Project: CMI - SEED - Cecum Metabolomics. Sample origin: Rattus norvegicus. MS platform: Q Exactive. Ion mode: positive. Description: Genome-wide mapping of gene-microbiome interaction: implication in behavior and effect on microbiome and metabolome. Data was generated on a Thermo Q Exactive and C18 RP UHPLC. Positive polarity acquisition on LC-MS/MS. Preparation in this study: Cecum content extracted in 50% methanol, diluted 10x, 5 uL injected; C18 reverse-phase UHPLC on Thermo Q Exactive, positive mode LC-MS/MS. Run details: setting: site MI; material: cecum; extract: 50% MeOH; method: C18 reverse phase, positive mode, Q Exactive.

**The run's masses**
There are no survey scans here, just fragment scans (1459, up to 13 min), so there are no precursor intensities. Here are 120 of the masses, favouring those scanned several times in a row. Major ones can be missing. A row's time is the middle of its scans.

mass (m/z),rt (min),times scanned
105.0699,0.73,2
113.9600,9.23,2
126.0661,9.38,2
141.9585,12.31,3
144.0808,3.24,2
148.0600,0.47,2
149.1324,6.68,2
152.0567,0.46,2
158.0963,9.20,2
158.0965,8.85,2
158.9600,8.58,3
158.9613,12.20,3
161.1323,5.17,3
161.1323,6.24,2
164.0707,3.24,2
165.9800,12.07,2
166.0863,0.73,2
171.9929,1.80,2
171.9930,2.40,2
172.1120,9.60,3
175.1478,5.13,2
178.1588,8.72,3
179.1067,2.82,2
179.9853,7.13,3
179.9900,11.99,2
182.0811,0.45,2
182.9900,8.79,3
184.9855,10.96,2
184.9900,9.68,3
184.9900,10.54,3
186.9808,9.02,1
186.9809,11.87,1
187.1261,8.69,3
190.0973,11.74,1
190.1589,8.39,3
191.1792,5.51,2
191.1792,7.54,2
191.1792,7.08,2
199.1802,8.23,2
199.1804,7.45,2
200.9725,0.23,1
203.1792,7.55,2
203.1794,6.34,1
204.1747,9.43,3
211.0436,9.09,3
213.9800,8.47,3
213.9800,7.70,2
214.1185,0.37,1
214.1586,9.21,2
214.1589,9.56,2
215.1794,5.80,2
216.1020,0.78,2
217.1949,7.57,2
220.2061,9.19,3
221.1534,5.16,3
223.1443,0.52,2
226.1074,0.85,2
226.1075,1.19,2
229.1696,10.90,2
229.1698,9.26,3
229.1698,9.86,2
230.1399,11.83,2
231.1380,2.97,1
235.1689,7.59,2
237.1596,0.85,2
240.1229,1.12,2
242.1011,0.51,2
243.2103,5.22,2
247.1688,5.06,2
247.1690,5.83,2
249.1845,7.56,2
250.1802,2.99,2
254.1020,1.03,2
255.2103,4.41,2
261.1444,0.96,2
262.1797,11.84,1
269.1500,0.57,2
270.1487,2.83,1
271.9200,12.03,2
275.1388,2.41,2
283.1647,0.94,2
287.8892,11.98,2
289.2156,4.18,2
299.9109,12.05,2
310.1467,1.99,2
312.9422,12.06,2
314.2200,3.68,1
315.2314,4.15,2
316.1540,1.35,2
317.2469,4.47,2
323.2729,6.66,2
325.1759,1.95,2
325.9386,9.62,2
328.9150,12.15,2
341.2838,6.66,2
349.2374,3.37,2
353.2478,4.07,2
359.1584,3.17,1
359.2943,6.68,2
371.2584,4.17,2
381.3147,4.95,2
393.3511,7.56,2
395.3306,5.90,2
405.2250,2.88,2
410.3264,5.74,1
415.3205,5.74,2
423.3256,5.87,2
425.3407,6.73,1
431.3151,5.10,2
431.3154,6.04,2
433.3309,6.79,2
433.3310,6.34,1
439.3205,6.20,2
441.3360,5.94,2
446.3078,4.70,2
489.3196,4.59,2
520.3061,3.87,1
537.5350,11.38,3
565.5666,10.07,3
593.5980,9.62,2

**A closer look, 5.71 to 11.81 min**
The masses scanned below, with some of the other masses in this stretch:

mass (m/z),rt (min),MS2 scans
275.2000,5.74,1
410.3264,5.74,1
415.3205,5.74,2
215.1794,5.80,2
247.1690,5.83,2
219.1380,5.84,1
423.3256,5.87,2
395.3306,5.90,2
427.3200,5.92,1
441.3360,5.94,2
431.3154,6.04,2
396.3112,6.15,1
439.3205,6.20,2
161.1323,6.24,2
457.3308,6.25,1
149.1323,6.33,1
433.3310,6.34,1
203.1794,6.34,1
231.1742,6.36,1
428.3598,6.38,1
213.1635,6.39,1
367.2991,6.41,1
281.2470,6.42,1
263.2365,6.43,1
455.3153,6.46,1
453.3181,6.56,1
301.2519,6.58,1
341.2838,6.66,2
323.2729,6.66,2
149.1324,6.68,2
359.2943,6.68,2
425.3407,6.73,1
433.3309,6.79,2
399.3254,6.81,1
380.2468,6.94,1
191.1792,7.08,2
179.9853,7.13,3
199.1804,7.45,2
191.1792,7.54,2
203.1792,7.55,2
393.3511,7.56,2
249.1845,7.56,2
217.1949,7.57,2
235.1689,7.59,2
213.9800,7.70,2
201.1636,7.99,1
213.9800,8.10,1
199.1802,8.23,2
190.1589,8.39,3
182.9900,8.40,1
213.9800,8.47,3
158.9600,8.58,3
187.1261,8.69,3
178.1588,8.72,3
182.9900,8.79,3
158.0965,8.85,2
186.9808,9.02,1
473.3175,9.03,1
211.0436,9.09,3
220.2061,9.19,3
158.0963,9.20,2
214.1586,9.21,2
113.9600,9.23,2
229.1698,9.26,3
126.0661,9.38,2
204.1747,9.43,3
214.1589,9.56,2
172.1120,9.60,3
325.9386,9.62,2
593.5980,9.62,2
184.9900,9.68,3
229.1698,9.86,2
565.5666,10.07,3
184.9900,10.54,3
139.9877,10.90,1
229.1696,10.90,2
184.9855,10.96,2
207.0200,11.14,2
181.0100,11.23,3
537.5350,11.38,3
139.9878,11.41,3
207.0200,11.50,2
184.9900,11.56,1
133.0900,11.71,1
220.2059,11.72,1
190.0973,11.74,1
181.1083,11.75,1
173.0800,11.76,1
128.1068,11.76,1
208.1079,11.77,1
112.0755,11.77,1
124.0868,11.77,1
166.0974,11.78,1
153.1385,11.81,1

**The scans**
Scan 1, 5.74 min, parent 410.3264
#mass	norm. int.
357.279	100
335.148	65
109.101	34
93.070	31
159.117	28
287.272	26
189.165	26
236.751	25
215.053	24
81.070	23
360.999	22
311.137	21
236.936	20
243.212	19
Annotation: Composition C24H44NO4+; not identified further. Confidence 0.92.
Peak formulas, by exact mass: 81.070 C6H9+; 93.070 C7H9+; 109.101 C8H13+; 159.117 C12H15+; 287.272 C21H35+; 357.279 C24H37O2+
Possible structures for C24H40O4 [M+NH4]+ (probability): Hyodeoxycholic acid, CC(CCC(=O)O)C1CCC2C3CC(O)C4CC(O)CCC4(C)C3CCC12C 9%; Isodeoxycholic acid, CC(CCC(=O)O)C1CCC2C3C(O)CC4CCCCC4(C)C3CC(O)C12C 4%; Deoxycholic acid, CC(CCC(=O)O)C1CCC2C3CCC4CC(O)CCC4(C)C3CC(O)C12C 3%; other 84%

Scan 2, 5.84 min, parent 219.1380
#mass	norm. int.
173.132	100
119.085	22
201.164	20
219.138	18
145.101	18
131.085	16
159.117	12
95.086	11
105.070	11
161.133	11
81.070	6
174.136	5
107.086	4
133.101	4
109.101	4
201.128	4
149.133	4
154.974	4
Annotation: Composition C14H19O2+; not identified further. Confidence 1.00.
Peak formulas, by exact mass: 81.070 C6H9+; 95.086 C7H11+; 105.070 C8H9+; 107.086 C8H11+; 109.101 C8H13+; 119.085 C9H11+; 131.085 C10H11+; 133.101 C10H13+; 145.101 C11H13+; 149.133 C11H17+; 159.117 C12H15+; 161.133 C12H17+; 173.132 C13H17+; 201.128 C14H17O+; 219.138 precursor

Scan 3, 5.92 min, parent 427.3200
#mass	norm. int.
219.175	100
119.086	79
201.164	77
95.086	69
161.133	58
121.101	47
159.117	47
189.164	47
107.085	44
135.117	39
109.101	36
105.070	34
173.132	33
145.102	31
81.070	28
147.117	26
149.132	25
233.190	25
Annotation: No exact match. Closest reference: Asiatic Acid, CC1CCC2(C(=O)O)CCC3(C)C(=CCC4C5(C)CC(O)C(O)C(C)(CO)C5CCC43C)C2C1C ([M+H-H2O]+ 471.3469), shifted by -44.0262 (-C2H4O). That gives C28H43O3+. Treat the relationship as a lead only.
Peak formulas, by exact mass: 81.070 C6H9+; 95.086 C7H11+; 105.070 C8H9+; 107.085 C8H11+; 109.101 C8H13+; 119.086 C9H11+; 121.101 C9H13+; 135.117 C10H15+; 145.102 C11H13+; 147.117 C11H15+; 149.132 C11H17+; 159.117 C12H15+; 161.133 C12H17+; 173.132 C13H17+; 189.164 C14H21+; 201.164 C15H21+; 219.175 C15H23O+

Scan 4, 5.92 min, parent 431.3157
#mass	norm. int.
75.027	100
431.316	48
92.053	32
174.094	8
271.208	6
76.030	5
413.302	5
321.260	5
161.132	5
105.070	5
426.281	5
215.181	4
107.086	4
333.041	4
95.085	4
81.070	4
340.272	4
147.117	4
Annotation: Best ion formula, uncertain: C27H43O4+. A better scan would help confirm this. Much of the strong signal is not assigned to this ion.

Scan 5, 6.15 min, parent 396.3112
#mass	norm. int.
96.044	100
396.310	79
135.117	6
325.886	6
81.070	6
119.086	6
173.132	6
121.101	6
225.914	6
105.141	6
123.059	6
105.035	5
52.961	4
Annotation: Composition C23H42NO4+; not identified further. Confidence 0.97.
Peak formulas, by exact mass: 81.070 C6H9+; 96.044 C5H6NO+; 119.086 C9H11+; 121.101 C9H13+; 135.117 C10H15+; 173.132 C13H17+; 396.310 precursor

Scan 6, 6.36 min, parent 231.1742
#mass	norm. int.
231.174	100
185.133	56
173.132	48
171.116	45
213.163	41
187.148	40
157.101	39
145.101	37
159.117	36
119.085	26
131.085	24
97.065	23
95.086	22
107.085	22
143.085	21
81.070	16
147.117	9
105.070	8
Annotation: Composition C16H23O+; not identified further. Confidence 1.00.
Peak formulas, by exact mass: 81.070 C6H9+; 95.086 C7H11+; 97.065 C6H9O+; 105.070 C8H9+; 107.085 C8H11+; 119.085 C9H11+; 131.085 C10H11+; 143.085 C11H11+; 145.101 C11H13+; 147.117 C11H15+; 157.101 C12H13+; 159.117 C12H15+; 171.116 C13H15+; 173.132 C13H17+; 185.133 C14H17+; 187.148 C14H19+; 213.163 C16H21+; 231.174 precursor

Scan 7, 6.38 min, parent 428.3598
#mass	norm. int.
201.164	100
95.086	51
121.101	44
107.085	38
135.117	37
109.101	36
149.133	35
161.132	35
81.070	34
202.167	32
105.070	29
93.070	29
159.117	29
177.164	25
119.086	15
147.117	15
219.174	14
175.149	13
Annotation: Composition C29H47O2+; not identified further. What was isolated is the M+1 isotope of that ion. Confidence 0.97.

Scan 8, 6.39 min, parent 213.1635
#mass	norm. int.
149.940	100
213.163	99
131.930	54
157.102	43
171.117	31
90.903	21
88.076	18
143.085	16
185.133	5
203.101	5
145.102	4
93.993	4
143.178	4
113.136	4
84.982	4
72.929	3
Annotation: Composition C16H21+; not identified further. Another ion of the same compound would help confirm this. Much of the strong signal is not assigned to this ion.

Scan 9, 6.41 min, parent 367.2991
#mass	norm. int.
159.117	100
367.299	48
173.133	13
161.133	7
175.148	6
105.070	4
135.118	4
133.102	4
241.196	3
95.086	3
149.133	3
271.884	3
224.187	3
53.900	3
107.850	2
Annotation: Best ion formula, uncertain: C26H39O+. Confidence 0.67.
Peak formulas, by exact mass: 105.070 C8H9+; 135.118 C10H15+; 159.117 C12H15+; 161.133 C12H17+; 173.133 C13H17+; 175.148 C13H19+; 367.299 precursor

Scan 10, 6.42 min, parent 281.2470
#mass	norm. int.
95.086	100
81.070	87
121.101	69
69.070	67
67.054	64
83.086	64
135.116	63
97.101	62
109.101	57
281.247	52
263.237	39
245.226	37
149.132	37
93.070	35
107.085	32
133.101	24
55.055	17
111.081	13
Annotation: Composition C18H33O2+; not identified further. Confidence 1.00.
Peak formulas, by exact mass: 55.055 C4H7+; 67.054 C5H7+; 69.070 C5H9+; 81.070 C6H9+; 83.086 C6H11+; 93.070 C7H9+; 95.086 C7H11+; 97.101 C7H13+; 107.085 C8H11+; 109.101 C8H13+; 111.081 C7H11O+; 121.101 C9H13+; 133.101 C10H13+; 135.116 C10H15+; 149.132 C11H17+; 245.226 C18H29+; 263.237 C18H31O+; 281.247 precursor

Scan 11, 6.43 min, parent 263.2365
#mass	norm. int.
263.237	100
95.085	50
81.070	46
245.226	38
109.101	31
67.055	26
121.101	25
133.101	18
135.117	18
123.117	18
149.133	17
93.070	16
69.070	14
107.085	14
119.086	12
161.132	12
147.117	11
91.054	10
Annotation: Composition C18H31O+; not identified further. Confidence 1.00.
Peak formulas, by exact mass: 67.055 C5H7+; 69.070 C5H9+; 81.070 C6H9+; 91.054 C7H7+; 93.070 C7H9+; 95.085 C7H11+; 107.085 C8H11+; 109.101 C8H13+; 119.086 C9H11+; 121.101 C9H13+; 123.117 C9H15+; 133.101 C10H13+; 135.117 C10H15+; 147.117 C11H15+; 149.133 C11H17+; 161.132 C12H17+; 245.226 C18H29+; 263.237 precursor

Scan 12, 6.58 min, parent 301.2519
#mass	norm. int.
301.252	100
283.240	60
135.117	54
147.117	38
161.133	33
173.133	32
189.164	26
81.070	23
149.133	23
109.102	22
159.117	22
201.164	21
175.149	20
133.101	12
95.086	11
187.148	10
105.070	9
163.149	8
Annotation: Composition C21H33O+; not identified further. Confidence 1.00.
Peak formulas, by exact mass: 81.070 C6H9+; 95.086 C7H11+; 105.070 C8H9+; 109.102 C8H13+; 133.101 C10H13+; 135.117 C10H15+; 147.117 C11H15+; 149.133 C11H17+; 159.117 C12H15+; 161.133 C12H17+; 163.149 C12H19+; 173.133 C13H17+; 175.149 C13H19+; 187.148 C14H19+; 189.164 C14H21+; 201.164 C15H21+; 301.252 precursor

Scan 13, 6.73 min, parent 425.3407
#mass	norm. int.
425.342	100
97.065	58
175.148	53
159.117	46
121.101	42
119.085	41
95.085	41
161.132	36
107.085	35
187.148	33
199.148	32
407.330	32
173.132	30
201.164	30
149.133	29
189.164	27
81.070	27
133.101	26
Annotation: Composition C29H45O2+; not identified further. Confidence 1.00.
Peak formulas, by exact mass: 81.070 C6H9+; 95.085 C7H11+; 97.065 C6H9O+; 107.085 C8H11+; 119.085 C9H11+; 121.101 C9H13+; 133.101 C10H13+; 149.133 C11H17+; 159.117 C12H15+; 161.132 C12H17+; 173.132 C13H17+; 175.148 C13H19+; 187.148 C14H19+; 189.164 C14H21+; 199.148 C15H19+; 201.164 C15H21+; 407.330 C29H43O+; 425.342 precursor

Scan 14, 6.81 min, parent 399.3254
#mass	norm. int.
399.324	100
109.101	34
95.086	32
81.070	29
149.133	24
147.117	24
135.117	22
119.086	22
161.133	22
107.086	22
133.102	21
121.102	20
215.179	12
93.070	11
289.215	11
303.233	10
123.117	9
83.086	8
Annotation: C27H43O2+; most likely C27H46O4 as [M+H-2H2O]+. No structure assigned. Confidence 0.72. Class: Steroids and steroid derivatives.
Peak formulas, by exact mass: 81.070 C6H9+; 83.086 C6H11+; 93.070 C7H9+; 95.086 C7H11+; 107.086 C8H11+; 109.101 C8H13+; 119.086 C9H11+; 121.102 C9H13+; 123.117 C9H15+; 133.102 C10H13+; 135.117 C10H15+; 147.117 C11H15+; 149.133 C11H17+; 161.133 C12H17+; 215.179 C16H23+; 289.215 C19H29O2+; 399.324 precursor
Possible structures (probability): 3beta,7beta-Dihydroxy-5beta-cholestan-26-oic acid, CC(CCCC(C)C1CCC2C3C(O)CC4CC(O)CCC4(C)C3CCC12C)C(=O)O as [M+H-2H2O]+ 20%; 3-hydroxy-5-cholestenoic acid, CC(CCCC(C)C1CCC2C3CC=C4CC(O)CCC4(C)C3CCC12C)C(=O)O as [M+H-H2O]+ 20%; other 60%

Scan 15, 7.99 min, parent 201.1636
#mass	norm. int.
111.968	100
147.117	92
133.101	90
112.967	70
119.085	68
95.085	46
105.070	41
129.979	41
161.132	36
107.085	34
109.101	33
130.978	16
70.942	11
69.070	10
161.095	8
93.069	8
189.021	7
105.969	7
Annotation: Composition C15H21+; not identified further. Confidence 0.98.
Peak formulas, by exact mass: 69.070 C5H9+; 93.069 C7H9+; 95.085 C7H11+; 105.070 C8H9+; 107.085 C8H11+; 109.101 C8H13+; 119.085 C9H11+; 133.101 C10H13+; 147.117 C11H15+; 161.132 C12H17+

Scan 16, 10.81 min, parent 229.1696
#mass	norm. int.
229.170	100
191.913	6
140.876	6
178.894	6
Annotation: Best ion formula, uncertain: C15H21N2+. A better scan would help confirm this.

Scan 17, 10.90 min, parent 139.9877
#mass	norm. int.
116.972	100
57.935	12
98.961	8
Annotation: Reads as inorganic or metal-containing ion. Confidence 0.80.

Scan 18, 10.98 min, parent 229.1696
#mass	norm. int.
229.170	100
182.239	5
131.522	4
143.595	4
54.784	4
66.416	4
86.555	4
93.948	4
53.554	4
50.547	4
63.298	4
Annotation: Best ion formula, uncertain: C15H21N2+. A better scan would help confirm this.

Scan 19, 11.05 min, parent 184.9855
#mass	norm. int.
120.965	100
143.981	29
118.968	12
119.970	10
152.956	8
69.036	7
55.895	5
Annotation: Reads as inorganic or metal-containing ion. Confidence 0.80.

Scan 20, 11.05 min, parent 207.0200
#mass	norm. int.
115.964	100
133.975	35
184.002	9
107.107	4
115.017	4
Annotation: Reads as inorganic or metal-containing ion. A better scan would help confirm this. Confidence 0.78.

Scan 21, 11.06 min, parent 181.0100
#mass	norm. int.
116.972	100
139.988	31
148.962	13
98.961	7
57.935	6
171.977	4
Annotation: Reads as inorganic or metal-containing ion. Confidence 0.80.

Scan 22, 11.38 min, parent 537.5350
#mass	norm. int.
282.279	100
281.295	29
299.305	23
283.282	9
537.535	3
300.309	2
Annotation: [M+H]+ of C34H68N2O2; a weak lead is N-[2-(hexadecanoylamino)ethyl]hexadecanamide, CCCCCCCCCCCCCCCC(=O)NCCNC(=O)CCCCCCCCCCCCCCC or something close to it. Confidence 0.68.
Peak formulas, by exact mass: 281.295 C18H37N2+; 282.279 C18H36NO+; 299.305 C18H39N2O+; 537.535 precursor

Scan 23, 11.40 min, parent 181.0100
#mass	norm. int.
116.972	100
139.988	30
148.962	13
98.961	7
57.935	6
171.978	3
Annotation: Reads as inorganic or metal-containing ion. Confidence 0.80.

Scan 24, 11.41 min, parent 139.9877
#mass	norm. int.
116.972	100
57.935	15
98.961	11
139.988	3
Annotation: Reads as inorganic or metal-containing ion. Confidence 0.80.

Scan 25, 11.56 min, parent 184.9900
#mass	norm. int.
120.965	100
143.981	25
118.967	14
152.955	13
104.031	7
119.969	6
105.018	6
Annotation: Reads as inorganic or metal-containing ion. Confidence 0.80.

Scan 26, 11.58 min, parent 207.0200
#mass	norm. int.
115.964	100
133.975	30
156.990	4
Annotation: Reads as inorganic or metal-containing ion. A better scan would help confirm this. Confidence 0.78.

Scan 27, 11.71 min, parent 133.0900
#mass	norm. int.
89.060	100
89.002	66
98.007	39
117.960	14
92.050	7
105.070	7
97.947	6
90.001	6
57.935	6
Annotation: Small ions: 105.070 C8H9+, 92.050 C6H6N+.

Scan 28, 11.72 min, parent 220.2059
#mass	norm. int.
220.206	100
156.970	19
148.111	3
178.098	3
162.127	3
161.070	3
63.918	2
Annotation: Composition C15H26N+; not identified further. A better scan would help confirm this.

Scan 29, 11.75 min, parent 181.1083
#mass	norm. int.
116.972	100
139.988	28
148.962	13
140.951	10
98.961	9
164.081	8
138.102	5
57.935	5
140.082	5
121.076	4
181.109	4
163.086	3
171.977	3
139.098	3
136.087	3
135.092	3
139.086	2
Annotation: Best ion formula, uncertain: C8H13N4O+. Another ion of the same compound would help confirm this. Much of the strong signal is not assigned to this ion.

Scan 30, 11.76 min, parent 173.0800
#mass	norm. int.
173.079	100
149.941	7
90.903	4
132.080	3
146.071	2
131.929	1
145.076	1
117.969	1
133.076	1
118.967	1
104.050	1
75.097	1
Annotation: Small ions: 146.071 C8H8N3+, 104.050 C7H6N+.

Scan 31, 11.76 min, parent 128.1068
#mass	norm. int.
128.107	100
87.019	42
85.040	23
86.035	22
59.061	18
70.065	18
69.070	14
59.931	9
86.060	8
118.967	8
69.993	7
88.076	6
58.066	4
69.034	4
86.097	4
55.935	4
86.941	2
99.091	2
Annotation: C7H14NO+; most likely C7H13NO as [M+H]+. No structure assigned.

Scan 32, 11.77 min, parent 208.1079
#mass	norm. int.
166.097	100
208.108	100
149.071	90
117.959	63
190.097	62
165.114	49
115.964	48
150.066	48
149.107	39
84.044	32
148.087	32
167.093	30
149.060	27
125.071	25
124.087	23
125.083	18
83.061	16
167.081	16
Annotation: Best ion formula, uncertain: C10H14N3O2+. Confidence 0.52.
Peak formulas, by exact mass: 83.061 C4H7N2+; 84.044 C4H6NO+; 124.087 C6H10N3+; 125.071 C6H9N2O+; 148.087 C8H10N3+; 149.060 C9H9O2+; 149.071 C8H9N2O+; 149.107 C9H13N2+; 150.066 C7H8N3O+; 166.097 C8H12N3O+; 167.081 C8H11N2O2+; 167.093 C9H13NO2+•; 190.097 C10H12N3O+; 208.108 precursor
Possible structures for C10H13N3O2 [M+H]+ (probability): N-(3-acetamido-5-aminophenyl)acetamide, CC(=O)Nc1cc(N)cc(NC(C)=O)c1 10%; N-(3-acetamido-4-aminophenyl)acetamide, CC(=O)Nc1ccc(N)c(NC(C)=O)c1 5%; N-(4-acetamido-3-aminophenyl)acetamide, CC(=O)Nc1ccc(NC(C)=O)c(N)c1 3%; other 82%

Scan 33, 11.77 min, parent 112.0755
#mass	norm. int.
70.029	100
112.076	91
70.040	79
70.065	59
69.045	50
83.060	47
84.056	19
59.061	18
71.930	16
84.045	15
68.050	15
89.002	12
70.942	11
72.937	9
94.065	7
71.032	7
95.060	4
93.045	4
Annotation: C6H10NO+; most likely C6H9NO as [M+H]+. No structure assigned.

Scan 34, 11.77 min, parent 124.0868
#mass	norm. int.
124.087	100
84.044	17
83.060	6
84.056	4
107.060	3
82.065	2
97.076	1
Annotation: Composition C6H10N3+; not identified further.

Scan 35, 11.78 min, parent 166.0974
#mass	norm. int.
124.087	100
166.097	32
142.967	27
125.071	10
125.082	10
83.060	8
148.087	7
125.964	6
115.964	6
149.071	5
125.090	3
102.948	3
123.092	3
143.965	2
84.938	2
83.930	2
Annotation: C8H12N3O+; most likely C8H11N3O as [M+H]+. No structure assigned. Confidence 0.85.
Peak formulas, by exact mass: 83.060 C4H7N2+; 124.087 C6H10N3+; 125.071 C6H9N2O+; 148.087 C8H10N3+; 149.071 C8H9N2O+; 166.097 precursor
Possible structures for C8H11N3O [M+H]+ (probability): N-(2,5-dimethylpyrimidin-4-yl)acetamide, CC(=O)Nc1nc(C)ncc1C (in silico) 9%; CC(=O)Nc1cnc(C)nc1C (in silico) 4%; CC(=O)Nc1nc(C)cnc1C (in silico) 4%; other 83%

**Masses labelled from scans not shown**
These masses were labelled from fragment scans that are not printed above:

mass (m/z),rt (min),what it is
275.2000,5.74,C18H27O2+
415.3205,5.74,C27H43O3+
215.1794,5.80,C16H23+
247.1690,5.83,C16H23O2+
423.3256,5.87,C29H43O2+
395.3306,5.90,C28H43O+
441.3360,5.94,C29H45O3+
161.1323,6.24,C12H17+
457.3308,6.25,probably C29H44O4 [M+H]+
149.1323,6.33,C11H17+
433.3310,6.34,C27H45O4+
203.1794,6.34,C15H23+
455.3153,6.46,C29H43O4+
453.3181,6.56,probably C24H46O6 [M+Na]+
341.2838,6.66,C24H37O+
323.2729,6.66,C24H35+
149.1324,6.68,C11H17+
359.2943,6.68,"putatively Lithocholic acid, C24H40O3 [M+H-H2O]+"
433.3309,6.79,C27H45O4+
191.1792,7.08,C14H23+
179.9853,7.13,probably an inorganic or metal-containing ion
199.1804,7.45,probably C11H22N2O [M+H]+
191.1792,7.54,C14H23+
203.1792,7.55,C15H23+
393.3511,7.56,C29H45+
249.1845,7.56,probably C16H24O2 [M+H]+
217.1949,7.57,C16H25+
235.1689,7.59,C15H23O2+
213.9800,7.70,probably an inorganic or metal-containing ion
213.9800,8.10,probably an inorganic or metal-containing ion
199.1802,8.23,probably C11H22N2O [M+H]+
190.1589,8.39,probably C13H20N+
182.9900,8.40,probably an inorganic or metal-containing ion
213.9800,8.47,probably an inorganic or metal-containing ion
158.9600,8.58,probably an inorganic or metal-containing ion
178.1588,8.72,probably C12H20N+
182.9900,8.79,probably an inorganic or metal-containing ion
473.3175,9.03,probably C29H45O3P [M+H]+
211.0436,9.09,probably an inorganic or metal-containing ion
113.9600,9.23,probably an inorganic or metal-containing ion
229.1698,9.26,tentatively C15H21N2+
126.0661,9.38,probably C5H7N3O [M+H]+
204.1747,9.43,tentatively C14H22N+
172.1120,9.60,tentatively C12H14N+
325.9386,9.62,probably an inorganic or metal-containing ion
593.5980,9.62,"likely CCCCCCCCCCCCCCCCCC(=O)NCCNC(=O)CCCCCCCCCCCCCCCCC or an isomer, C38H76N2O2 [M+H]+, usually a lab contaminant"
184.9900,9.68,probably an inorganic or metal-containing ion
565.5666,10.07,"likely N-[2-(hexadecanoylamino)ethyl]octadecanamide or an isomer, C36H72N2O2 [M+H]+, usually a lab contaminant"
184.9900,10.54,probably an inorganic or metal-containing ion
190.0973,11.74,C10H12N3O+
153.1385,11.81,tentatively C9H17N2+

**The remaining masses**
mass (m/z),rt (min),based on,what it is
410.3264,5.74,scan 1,C24H44NO4+
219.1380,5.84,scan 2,C14H19O2+
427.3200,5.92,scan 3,C28H43O3+
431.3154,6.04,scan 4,tentatively C27H43O4+ (the spectrum may be mixed)
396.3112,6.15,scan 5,C23H42NO4+
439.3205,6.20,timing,probably [M+H-H2O]+ of the molecule that gives 457.3308 (C29H44O4)
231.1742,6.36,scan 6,C16H23O+
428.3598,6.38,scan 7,perhaps an isotope peak of C29H47O2+
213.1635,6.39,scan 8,probably C16H21+ (the spectrum may be mixed)
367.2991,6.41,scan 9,tentatively C26H39O+
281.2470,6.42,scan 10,C18H33O2+
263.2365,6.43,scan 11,C18H31O+
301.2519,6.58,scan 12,C21H33O+
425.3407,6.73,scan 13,C29H45O2+
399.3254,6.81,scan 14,probably C27H46O4 [M+H-2H2O]+
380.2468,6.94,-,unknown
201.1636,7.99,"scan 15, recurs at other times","C15H21+ (perhaps background, or a peak's tail)"
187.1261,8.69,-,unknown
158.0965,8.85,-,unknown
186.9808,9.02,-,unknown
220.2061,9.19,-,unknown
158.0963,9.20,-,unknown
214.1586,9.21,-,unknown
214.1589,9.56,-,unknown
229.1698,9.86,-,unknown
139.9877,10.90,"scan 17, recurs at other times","probably an inorganic or metal-containing ion (perhaps background, or a peak's tail)"
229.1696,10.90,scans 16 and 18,tentatively C15H21N2+
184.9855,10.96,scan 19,probably an inorganic or metal-containing ion
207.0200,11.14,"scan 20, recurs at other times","probably an inorganic or metal-containing ion (perhaps background, or a peak's tail)"
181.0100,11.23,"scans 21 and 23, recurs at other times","probably an inorganic or metal-containing ion (perhaps background, or a peak's tail)"
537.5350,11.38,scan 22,"tentatively N-[2-(hexadecanoylamino)ethyl]hexadecanamide or an isomer, C34H68N2O2 [M+H]+, usually a lab contaminant"
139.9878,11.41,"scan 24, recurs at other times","probably an inorganic or metal-containing ion (perhaps background, or a peak's tail)"
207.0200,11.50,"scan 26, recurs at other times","probably an inorganic or metal-containing ion (perhaps background, or a peak's tail)"
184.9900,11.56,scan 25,probably an inorganic or metal-containing ion
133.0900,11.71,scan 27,unknown
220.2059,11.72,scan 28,probably C15H26N+
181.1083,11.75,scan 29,tentatively C8H13N4O+ (the spectrum may be mixed)
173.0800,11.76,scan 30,unknown
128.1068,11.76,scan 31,probably C7H13NO [M+H]+
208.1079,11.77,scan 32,tentatively C10H14N3O2+
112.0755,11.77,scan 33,probably C6H9NO [M+H]+
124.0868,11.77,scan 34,probably C6H10N3+
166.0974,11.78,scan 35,probably C8H11N3O [M+H]+

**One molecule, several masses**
- At 6.25 min, 2 masses probably come from one molecule, C29H44O4: 457.3308 [M+H]+ and 439.3205 [M+H-H2O]+.